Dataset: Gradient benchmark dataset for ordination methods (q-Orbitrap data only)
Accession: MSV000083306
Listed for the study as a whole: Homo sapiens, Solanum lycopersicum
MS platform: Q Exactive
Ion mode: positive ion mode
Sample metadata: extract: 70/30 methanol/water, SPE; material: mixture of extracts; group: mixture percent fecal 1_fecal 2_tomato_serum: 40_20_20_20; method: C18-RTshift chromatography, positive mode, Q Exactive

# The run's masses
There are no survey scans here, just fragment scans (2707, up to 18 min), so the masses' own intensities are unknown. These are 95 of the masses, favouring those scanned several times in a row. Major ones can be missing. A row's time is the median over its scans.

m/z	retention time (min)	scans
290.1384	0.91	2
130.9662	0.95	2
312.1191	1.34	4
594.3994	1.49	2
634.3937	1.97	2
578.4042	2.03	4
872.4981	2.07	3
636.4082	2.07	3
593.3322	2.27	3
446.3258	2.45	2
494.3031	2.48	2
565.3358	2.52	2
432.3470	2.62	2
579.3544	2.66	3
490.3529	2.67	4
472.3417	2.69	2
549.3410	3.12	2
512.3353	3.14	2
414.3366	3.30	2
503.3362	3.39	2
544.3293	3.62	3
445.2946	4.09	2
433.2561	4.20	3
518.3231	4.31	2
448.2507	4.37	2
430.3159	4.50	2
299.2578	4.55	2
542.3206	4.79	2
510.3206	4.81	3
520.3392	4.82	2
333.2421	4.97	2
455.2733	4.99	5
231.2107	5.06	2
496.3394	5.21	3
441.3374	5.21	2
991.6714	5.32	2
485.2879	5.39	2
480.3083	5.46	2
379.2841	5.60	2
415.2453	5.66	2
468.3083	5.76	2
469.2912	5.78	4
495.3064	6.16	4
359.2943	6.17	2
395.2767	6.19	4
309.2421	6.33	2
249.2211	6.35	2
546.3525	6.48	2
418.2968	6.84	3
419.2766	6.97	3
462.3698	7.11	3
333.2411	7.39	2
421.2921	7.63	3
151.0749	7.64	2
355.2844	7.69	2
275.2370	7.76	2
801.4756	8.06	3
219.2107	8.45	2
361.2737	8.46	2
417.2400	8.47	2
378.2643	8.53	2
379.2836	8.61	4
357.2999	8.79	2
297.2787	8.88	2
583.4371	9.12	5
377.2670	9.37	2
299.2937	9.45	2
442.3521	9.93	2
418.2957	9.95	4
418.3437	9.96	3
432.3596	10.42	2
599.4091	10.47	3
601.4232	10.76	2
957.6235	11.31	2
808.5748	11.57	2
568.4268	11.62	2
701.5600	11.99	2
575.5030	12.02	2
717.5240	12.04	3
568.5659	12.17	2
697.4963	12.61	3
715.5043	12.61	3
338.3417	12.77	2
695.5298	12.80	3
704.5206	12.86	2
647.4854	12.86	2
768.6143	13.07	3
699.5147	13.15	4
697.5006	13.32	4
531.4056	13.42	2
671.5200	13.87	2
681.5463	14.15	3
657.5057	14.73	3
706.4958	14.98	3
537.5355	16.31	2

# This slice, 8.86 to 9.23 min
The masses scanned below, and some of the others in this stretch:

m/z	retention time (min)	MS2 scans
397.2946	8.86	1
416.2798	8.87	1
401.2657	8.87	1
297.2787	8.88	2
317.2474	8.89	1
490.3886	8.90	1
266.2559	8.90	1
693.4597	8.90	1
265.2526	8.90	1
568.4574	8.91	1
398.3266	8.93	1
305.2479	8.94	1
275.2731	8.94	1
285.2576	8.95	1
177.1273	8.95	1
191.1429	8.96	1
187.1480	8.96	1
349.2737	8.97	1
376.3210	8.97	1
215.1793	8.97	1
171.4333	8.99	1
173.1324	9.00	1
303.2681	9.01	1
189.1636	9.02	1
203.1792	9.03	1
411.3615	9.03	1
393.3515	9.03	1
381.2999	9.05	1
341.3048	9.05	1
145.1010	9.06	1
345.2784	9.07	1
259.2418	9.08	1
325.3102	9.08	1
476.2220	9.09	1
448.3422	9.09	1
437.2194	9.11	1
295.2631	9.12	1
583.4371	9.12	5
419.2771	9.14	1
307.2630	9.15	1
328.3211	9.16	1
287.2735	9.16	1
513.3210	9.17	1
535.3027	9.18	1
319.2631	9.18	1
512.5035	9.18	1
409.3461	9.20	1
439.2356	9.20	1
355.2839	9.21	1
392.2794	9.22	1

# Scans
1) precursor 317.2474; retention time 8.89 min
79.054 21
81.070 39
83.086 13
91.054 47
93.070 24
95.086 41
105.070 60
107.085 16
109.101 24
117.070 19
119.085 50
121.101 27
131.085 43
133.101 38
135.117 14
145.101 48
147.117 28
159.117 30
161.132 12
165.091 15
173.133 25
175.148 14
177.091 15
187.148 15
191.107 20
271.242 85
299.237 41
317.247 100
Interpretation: Composition C21H33O2+; not identified further.
Peak formulas, by exact mass:
  79.054 C6H7+
  81.070 C6H9+
  83.086 C6H11+
  91.054 C7H7+
  93.070 C7H9+
  95.086 C7H11+
  105.070 C8H9+
  107.085 C8H11+
  109.101 C8H13+
  117.070 C9H9+
  119.085 C9H11+ loss of C12H22O2
  131.085 C10H11+ loss of C11H22O2
  145.101 C11H13+ loss of C10H20O2
  147.117 C11H15+ loss of C10H18O2
  159.117 C12H15+ loss of C9H18O2
  161.132 C12H17+ loss of C9H16O2
  165.091 C10H13O2+ loss of C11H20
  173.133 C13H17+ loss of C8H16O2
  175.148 C13H19+ loss of C8H14O2
  177.091 C11H13O2+ loss of C10H20
  187.148 C14H19+ loss of C7H14O2
  191.107 C12H15O2+ loss of C9H18
  271.242 C20H31+ loss of CH2O2
  299.237 C21H31O+ loss of H2O
  317.247 C21H33O2+ precursor

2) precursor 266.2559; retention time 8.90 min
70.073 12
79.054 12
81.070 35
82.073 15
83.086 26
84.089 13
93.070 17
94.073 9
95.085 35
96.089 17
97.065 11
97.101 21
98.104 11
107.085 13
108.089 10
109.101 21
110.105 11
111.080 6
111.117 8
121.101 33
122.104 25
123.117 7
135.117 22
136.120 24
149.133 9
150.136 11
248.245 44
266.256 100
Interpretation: Composition C18H33O+; not identified further. The selected precursor is its M+1 isotope peak.

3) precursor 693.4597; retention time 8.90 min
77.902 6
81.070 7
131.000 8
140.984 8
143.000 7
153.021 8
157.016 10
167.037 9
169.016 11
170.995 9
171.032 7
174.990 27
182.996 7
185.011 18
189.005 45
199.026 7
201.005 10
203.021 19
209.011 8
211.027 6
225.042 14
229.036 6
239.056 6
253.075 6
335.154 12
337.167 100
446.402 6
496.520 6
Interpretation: Fragments with one fitting formula: 81.070 C6H9+. Ranked ion formulas (unconfirmed): C38H66N2O7P+ 0.26.

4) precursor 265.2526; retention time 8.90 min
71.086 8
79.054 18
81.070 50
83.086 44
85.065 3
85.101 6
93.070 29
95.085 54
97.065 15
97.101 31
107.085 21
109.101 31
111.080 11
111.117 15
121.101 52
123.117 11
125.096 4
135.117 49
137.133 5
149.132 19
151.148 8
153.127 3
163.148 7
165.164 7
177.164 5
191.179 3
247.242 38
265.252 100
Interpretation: Composition C18H33O+; not identified further. Likely class: Fatty Acyls.
Peak formulas, by exact mass:
  71.086 C5H11+ loss of C13H22O
  79.054 C6H7+ loss of C12H26O
  81.070 C6H9+ loss of C12H24O
  83.086 C6H11+ loss of C12H22O
  85.065 C5H9O+ loss of C13H24
  85.101 C6H13+ loss of C12H20O
  93.070 C7H9+ loss of C11H24O
  95.085 C7H11+ loss of C11H22O
  97.065 C6H9O+ loss of C12H24
  97.101 C7H13+ loss of C11H20O
  107.085 C8H11+ loss of C10H22O
  109.101 C8H13+ loss of C10H20O
  111.080 C7H11O+ loss of C11H22
  111.117 C8H15+ loss of C10H18O
  125.096 C8H13O+ loss of C10H20
  137.133 C10H17+ loss of C8H16O
  149.132 C11H17+ loss of C7H16O
  151.148 C11H19+ loss of C7H14O
  153.127 C10H17O+ loss of C8H16
  163.148 C12H19+ loss of C6H14O
  165.164 C12H21+ loss of C6H12O
  177.164 C13H21+ loss of C5H12O
  191.179 C14H23+ loss of C4H10O
  247.242 C18H31+ loss of H2O
  265.252 C18H33O+ precursor

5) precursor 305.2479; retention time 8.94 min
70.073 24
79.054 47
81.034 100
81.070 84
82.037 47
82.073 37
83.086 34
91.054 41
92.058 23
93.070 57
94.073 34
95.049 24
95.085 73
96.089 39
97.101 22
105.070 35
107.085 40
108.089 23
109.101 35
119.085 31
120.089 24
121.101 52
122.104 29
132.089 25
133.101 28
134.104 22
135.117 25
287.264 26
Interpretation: Composition C20H33O2+; not identified further.
Peak formulas, by exact mass:
  79.054 C6H7+
  81.034 C5H5O+
  81.070 C6H9+
  83.086 C6H11+
  91.054 C7H7+
  93.070 C7H9+
  95.049 C6H7O+
  95.085 C7H11+
  97.101 C7H13+
  105.070 C8H9+
  107.085 C8H11+ loss of C12H22O2
  109.101 C8H13+ loss of C12H20O2
  119.085 C9H11+ loss of C11H22O2

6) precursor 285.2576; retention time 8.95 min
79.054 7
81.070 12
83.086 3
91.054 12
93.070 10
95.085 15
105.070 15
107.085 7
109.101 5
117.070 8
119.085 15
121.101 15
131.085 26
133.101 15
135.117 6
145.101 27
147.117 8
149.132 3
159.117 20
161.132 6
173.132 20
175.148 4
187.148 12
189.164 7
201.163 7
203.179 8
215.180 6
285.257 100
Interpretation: Composition C21H33+; not identified further.
Peak formulas, by exact mass:
  79.054 C6H7+
  81.070 C6H9+
  83.086 C6H11+
  91.054 C7H7+ loss of C14H26
  93.070 C7H9+ loss of C14H24
  95.085 C7H11+ loss of C14H22
  105.070 C8H9+ loss of C13H24
  107.085 C8H11+ loss of C13H22
  109.101 C8H13+ loss of C13H20
  117.070 C9H9+ loss of C12H24
  119.085 C9H11+ loss of C12H22
  131.085 C10H11+ loss of C11H22
  145.101 C11H13+ loss of C10H20
  147.117 C11H15+ loss of C10H18
  149.132 C11H17+ loss of C10H16
  159.117 C12H15+ loss of C9H18
  161.132 C12H17+ loss of C9H16
  173.132 C13H17+ loss of C8H16
  175.148 C13H19+ loss of C8H14
  187.148 C14H19+ loss of C7H14
  189.164 C14H21+ loss of C7H12
  201.163 C15H21+ loss of C6H12
  203.179 C15H23+ loss of C6H10
  215.180 C16H23+ loss of C5H10
  285.257 C21H33+ precursor

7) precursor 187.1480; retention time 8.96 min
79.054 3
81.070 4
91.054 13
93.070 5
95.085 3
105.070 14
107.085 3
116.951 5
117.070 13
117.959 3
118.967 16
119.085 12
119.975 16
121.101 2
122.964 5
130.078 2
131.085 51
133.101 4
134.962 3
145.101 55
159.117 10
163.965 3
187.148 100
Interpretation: Tentative composition C14H19+.
Peak formulas, by exact mass:
  79.054 C6H7+ loss of C8H12
  81.070 C6H9+ loss of C8H10
  91.054 C7H7+ loss of C7H12
  93.070 C7H9+ loss of C7H10
  95.085 C7H11+ loss of C7H8
  105.070 C8H9+ loss of C6H10
  107.085 C8H11+ loss of C6H8
  117.070 C9H9+ loss of C5H10
  119.085 C9H11+ loss of C5H8
  131.085 C10H11+ loss of C4H8
  145.101 C11H13+ loss of C3H6
  159.117 C12H15+ loss of C2H4
  187.148 C14H19+ precursor

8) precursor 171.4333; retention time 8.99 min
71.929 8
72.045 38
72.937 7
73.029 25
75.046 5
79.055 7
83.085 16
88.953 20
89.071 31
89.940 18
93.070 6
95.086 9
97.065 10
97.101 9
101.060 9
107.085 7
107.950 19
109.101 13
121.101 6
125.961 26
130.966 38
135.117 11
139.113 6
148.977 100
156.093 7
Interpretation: Unknown.

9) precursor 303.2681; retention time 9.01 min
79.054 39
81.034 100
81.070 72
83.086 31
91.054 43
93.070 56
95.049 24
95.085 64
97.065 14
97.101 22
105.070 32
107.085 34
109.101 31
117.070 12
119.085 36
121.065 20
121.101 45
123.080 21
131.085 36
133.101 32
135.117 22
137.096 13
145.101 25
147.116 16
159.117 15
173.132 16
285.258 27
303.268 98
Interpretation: Composition C21H35O+; not identified further.
Peak formulas, by exact mass:
  79.054 C6H7+
  81.034 C5H5O+
  81.070 C6H9+
  83.086 C6H11+
  91.054 C7H7+
  93.070 C7H9+
  95.049 C6H7O+
  95.085 C7H11+
  97.065 C6H9O+
  97.101 C7H13+
  105.070 C8H9+ loss of C13H26O
  107.085 C8H11+ loss of C13H24O
  109.101 C8H13+ loss of C13H22O
  117.070 C9H9+ loss of C12H26O
  119.085 C9H11+ loss of C12H24O
  121.065 C8H9O+ loss of C13H26
  123.080 C8H11O+ loss of C13H24
  131.085 C10H11+ loss of C11H24O
  137.096 C9H13O+ loss of C12H22
  145.101 C11H13+ loss of C10H22O
  147.116 C11H15+ loss of C10H20O
  159.117 C12H15+ loss of C9H20O
  173.132 C13H17+ loss of C8H18O
  285.258 C21H33+ loss of H2O
  303.268 C21H35O+ precursor

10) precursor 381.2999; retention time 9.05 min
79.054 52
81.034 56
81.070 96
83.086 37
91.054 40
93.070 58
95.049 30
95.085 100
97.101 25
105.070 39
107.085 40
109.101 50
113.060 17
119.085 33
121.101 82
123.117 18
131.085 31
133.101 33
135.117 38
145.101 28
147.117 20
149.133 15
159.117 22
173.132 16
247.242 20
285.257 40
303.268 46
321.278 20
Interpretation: C23H41O4+; most likely C23H40O4 as [M+H]+. No structure assigned.
Peak formulas, by exact mass:
  79.054 C6H7+
  81.034 C5H5O+
  81.070 C6H9+
  83.086 C6H11+
  91.054 C7H7+
  93.070 C7H9+
  95.049 C6H7O+
  95.085 C7H11+
  97.101 C7H13+
  105.070 C8H9+
  107.085 C8H11+
  109.101 C8H13+
  113.060 C6H9O2+
  119.085 C9H11+
  131.085 C10H11+
  145.101 C11H13+
  147.117 C11H15+
  149.133 C11H17+
  159.117 C12H15+
  173.132 C13H17+
  247.242 C18H31+ loss of C5H10O4
  285.257 C21H33+
  303.268 C21H35O+ loss of C2H6O3
  321.278 C21H37O2+ loss of C2H4O2

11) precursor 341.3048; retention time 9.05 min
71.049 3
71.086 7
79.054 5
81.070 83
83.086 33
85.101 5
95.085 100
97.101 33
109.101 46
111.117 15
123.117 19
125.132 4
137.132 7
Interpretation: Composition C21H41O3+; not identified further.
Peak formulas, by exact mass:
  71.086 C5H11+
  79.054 C6H7+
  81.070 C6H9+
  83.086 C6H11+
  85.101 C6H13+
  95.085 C7H11+
  97.101 C7H13+
  109.101 C8H13+
  111.117 C8H15+
  137.132 C10H17+

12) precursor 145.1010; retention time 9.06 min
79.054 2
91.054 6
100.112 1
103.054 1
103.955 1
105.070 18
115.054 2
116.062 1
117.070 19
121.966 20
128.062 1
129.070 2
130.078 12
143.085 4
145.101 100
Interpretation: Composition C11H13+; not identified further.
Peak formulas, by exact mass:
  79.054 C6H7+ loss of C5H6
  91.054 C7H7+ loss of C4H6
  103.054 C8H7+ loss of C3H6
  105.070 C8H9+ loss of C3H4
  115.054 C9H7+ loss of C2H6
  117.070 C9H9+ loss of C2H4
  129.070 C10H9+ loss of CH4
  130.078 C10H10+•
  145.101 C11H13+ precursor

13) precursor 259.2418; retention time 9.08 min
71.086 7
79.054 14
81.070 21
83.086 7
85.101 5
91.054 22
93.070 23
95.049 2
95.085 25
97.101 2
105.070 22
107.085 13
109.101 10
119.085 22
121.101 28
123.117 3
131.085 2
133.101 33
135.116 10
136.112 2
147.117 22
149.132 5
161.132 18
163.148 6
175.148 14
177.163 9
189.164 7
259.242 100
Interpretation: Composition C19H31+; not identified further.
Peak formulas, by exact mass:
  71.086 C5H11+ loss of C14H20
  79.054 C6H7+ loss of C13H24
  81.070 C6H9+ loss of C13H22
  83.086 C6H11+ loss of C13H20
  85.101 C6H13+ loss of C13H18
  91.054 C7H7+ loss of C12H24
  93.070 C7H9+ loss of C12H22
  95.085 C7H11+ loss of C12H20
  97.101 C7H13+ loss of C12H18
  105.070 C8H9+ loss of C11H22
  107.085 C8H11+ loss of C11H20
  109.101 C8H13+ loss of C11H18
  119.085 C9H11+ loss of C10H20
  131.085 C10H11+ loss of C9H20
  147.117 C11H15+ loss of C8H16
  149.132 C11H17+ loss of C8H14
  161.132 C12H17+ loss of C7H14
  163.148 C12H19+ loss of C7H12
  175.148 C13H19+ loss of C6H12
  177.163 C13H21+ loss of C6H10
  189.164 C14H21+ loss of C5H10
  259.242 C19H31+ precursor

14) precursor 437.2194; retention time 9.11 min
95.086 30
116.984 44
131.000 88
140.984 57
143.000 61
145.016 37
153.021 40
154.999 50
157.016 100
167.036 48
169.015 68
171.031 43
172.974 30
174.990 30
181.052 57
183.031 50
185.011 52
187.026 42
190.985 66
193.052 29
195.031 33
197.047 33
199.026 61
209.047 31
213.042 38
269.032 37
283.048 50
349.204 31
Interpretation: Fragments with one fitting formula: 95.086 C7H11+.

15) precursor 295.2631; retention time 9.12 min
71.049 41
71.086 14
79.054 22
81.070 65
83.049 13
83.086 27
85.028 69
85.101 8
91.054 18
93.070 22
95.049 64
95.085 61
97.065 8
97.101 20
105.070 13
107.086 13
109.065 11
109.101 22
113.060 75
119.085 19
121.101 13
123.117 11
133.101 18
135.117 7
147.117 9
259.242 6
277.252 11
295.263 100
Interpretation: Composition C19H35O2+; not identified further.
Peak formulas, by exact mass:
  71.049 C4H7O+
  71.086 C5H11+
  79.054 C6H7+
  81.070 C6H9+
  83.049 C5H7O+
  83.086 C6H11+
  85.028 C4H5O2+
  85.101 C6H13+
  91.054 C7H7+
  93.070 C7H9+
  95.049 C6H7O+
  95.085 C7H11+
  97.065 C6H9O+ loss of C13H26O
  97.101 C7H13+ loss of C12H22O2
  105.070 C8H9+
  107.086 C8H11+ loss of C11H24O2
  109.065 C7H9O+ loss of C12H26O
  109.101 C8H13+ loss of C11H22O2
  113.060 C6H9O2+ loss of C13H26
  119.085 C9H11+
  147.117 C11H15+
  259.242 C19H31+ loss of 2 H2O
  277.252 C19H33O+ loss of H2O
  295.263 C19H35O2+ precursor

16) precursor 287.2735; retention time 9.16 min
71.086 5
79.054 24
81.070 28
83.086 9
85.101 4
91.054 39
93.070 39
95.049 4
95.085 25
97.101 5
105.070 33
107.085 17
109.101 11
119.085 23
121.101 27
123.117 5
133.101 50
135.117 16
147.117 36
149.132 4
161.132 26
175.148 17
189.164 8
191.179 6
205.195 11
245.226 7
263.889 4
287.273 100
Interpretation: Composition C21H35+; not identified further.
Peak formulas, by exact mass:
  71.086 C5H11+
  79.054 C6H7+
  81.070 C6H9+
  83.086 C6H11+
  85.101 C6H13+
  91.054 C7H7+ loss of C14H28
  93.070 C7H9+ loss of C14H26
  95.085 C7H11+ loss of C14H24
  97.101 C7H13+ loss of C14H22
  105.070 C8H9+ loss of C13H26
  107.085 C8H11+ loss of C13H24
  109.101 C8H13+ loss of C13H22
  119.085 C9H11+ loss of C12H24
  147.117 C11H15+ loss of C10H20
  149.132 C11H17+ loss of C10H18
  161.132 C12H17+ loss of C9H18
  175.148 C13H19+ loss of C8H16
  189.164 C14H21+ loss of C7H14
  191.179 C14H23+ loss of C7H12
  205.195 C15H25+ loss of C6H10
  245.226 C18H29+ loss of C3H6
  287.273 C21H35+ precursor

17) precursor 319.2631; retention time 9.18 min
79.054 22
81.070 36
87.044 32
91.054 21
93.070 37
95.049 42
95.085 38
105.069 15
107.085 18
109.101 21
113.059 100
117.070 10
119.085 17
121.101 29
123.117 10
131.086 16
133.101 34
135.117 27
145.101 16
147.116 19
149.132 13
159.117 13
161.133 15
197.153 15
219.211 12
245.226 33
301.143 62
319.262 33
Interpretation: Composition C21H35O2+; not identified further.
Peak formulas, by exact mass:
  79.054 C6H7+
  81.070 C6H9+
  87.044 C4H7O2+
  91.054 C7H7+
  93.070 C7H9+
  95.049 C6H7O+
  95.085 C7H11+
  105.069 C8H9+
  107.085 C8H11+
  109.101 C8H13+
  113.059 C6H9O2+
  117.070 C9H9+
  119.085 C9H11+
  131.086 C10H11+ loss of C11H24O2
  145.101 C11H13+ loss of C10H22O2
  147.116 C11H15+ loss of C10H20O2
  149.132 C11H17+ loss of C10H18O2
  159.117 C12H15+ loss of C9H20O2
  161.133 C12H17+ loss of C9H18O2
  197.153 C12H21O2+ loss of C9H14
  219.211 C16H27+ loss of C5H8O2
  245.226 C18H29+ loss of C3H6O2
  319.262 C21H35O2+ precursor

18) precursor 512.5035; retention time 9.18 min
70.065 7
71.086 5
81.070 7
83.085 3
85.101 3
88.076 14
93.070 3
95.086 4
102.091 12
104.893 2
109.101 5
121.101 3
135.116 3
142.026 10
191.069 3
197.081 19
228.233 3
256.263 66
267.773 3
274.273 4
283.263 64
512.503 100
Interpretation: Composition C32H66NO3+; not identified further.
Peak formulas, by exact mass:
  71.086 C5H11+
  81.070 C6H9+
  83.085 C6H11+
  85.101 C6H13+
  95.086 C7H11+
  109.101 C8H13+
  228.233 C14H30NO+
  256.263 C16H34NO+
  274.273 C16H36NO2+
  283.263 C18H35O2+
  512.503 C32H66NO3+ precursor

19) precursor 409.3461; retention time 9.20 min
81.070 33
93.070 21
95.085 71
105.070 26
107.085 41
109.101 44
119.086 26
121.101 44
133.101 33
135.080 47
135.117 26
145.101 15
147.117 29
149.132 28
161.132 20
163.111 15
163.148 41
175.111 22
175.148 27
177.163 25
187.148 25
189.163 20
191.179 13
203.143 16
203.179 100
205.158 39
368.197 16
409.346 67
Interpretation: Composition C29H45O+; not identified further. Likely class: Prenol lipids.
Peak formulas, by exact mass:
  81.070 C6H9+
  93.070 C7H9+
  95.085 C7H11+
  105.070 C8H9+
  107.085 C8H11+
  109.101 C8H13+
  119.086 C9H11+
  135.080 C9H11O+
  145.101 C11H13+
  147.117 C11H15+
  149.132 C11H17+
  161.132 C12H17+
  163.111 C11H15O+
  163.148 C12H19+
  175.111 C12H15O+
  175.148 C13H19+
  177.163 C13H21+
  187.148 C14H19+
  189.163 C14H21+
  191.179 C14H23+
  203.143 C14H19O+
  203.179 C15H23+
  205.158 C14H21O+
  409.346 C29H45O+ precursor

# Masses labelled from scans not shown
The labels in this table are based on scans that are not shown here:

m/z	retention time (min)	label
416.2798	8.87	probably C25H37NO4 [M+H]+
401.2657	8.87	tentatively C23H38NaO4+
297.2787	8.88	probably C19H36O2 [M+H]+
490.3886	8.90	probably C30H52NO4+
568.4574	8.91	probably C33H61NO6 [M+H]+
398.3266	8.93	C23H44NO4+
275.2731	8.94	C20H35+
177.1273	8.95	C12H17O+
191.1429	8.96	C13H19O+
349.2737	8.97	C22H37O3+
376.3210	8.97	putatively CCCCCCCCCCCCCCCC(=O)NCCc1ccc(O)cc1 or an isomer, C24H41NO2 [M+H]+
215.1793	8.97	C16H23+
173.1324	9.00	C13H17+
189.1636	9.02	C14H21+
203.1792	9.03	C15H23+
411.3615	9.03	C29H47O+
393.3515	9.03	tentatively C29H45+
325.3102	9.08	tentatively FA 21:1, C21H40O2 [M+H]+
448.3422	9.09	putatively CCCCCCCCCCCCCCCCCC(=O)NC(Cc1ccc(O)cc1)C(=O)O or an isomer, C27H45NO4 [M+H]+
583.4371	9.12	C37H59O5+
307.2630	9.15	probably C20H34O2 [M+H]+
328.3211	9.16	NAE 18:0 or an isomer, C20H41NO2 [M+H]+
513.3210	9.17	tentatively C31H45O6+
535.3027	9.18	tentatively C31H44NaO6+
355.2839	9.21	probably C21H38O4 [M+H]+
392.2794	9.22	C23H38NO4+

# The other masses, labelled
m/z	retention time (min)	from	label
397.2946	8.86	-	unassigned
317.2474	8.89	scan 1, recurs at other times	C21H33O2+ (perhaps background, or a peak's tail)
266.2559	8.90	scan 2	perhaps an isotope peak of C18H33O+
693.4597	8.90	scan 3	unassigned
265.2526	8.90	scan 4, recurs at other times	C18H33O+ (perhaps background, or a peak's tail)
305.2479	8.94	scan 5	C20H33O2+
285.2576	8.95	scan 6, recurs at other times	C21H33+ (perhaps background, or a peak's tail)
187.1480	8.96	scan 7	tentatively C14H19+
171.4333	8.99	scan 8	unassigned
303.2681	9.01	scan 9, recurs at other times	C21H35O+ (perhaps background, or a peak's tail)
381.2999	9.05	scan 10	probably C23H40O4 [M+H]+
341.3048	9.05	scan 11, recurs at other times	C21H41O3+ (perhaps background, or a peak's tail)
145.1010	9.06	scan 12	C11H13+
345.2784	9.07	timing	probably [M+H-2H2O]+ of the molecule that gives 381.2999 (C23H40O4)
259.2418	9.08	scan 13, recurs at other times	C19H31+ (perhaps background, or a peak's tail)
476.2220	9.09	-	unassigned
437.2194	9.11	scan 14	unassigned
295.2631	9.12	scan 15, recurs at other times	C19H35O2+ (perhaps background, or a peak's tail)
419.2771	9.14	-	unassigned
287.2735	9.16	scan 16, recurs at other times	C21H35+ (perhaps background, or a peak's tail)
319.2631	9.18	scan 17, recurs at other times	C21H35O2+ (perhaps background, or a peak's tail)
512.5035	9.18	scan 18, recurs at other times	C32H66NO3+ (perhaps background, or a peak's tail)
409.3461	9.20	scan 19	C29H45O+
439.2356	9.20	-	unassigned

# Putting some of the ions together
- At 9.05 min, 2 masses probably come from one molecule, C23H40O4: 381.2999 [M+H]+ and 345.2784 [M+H-2H2O]+.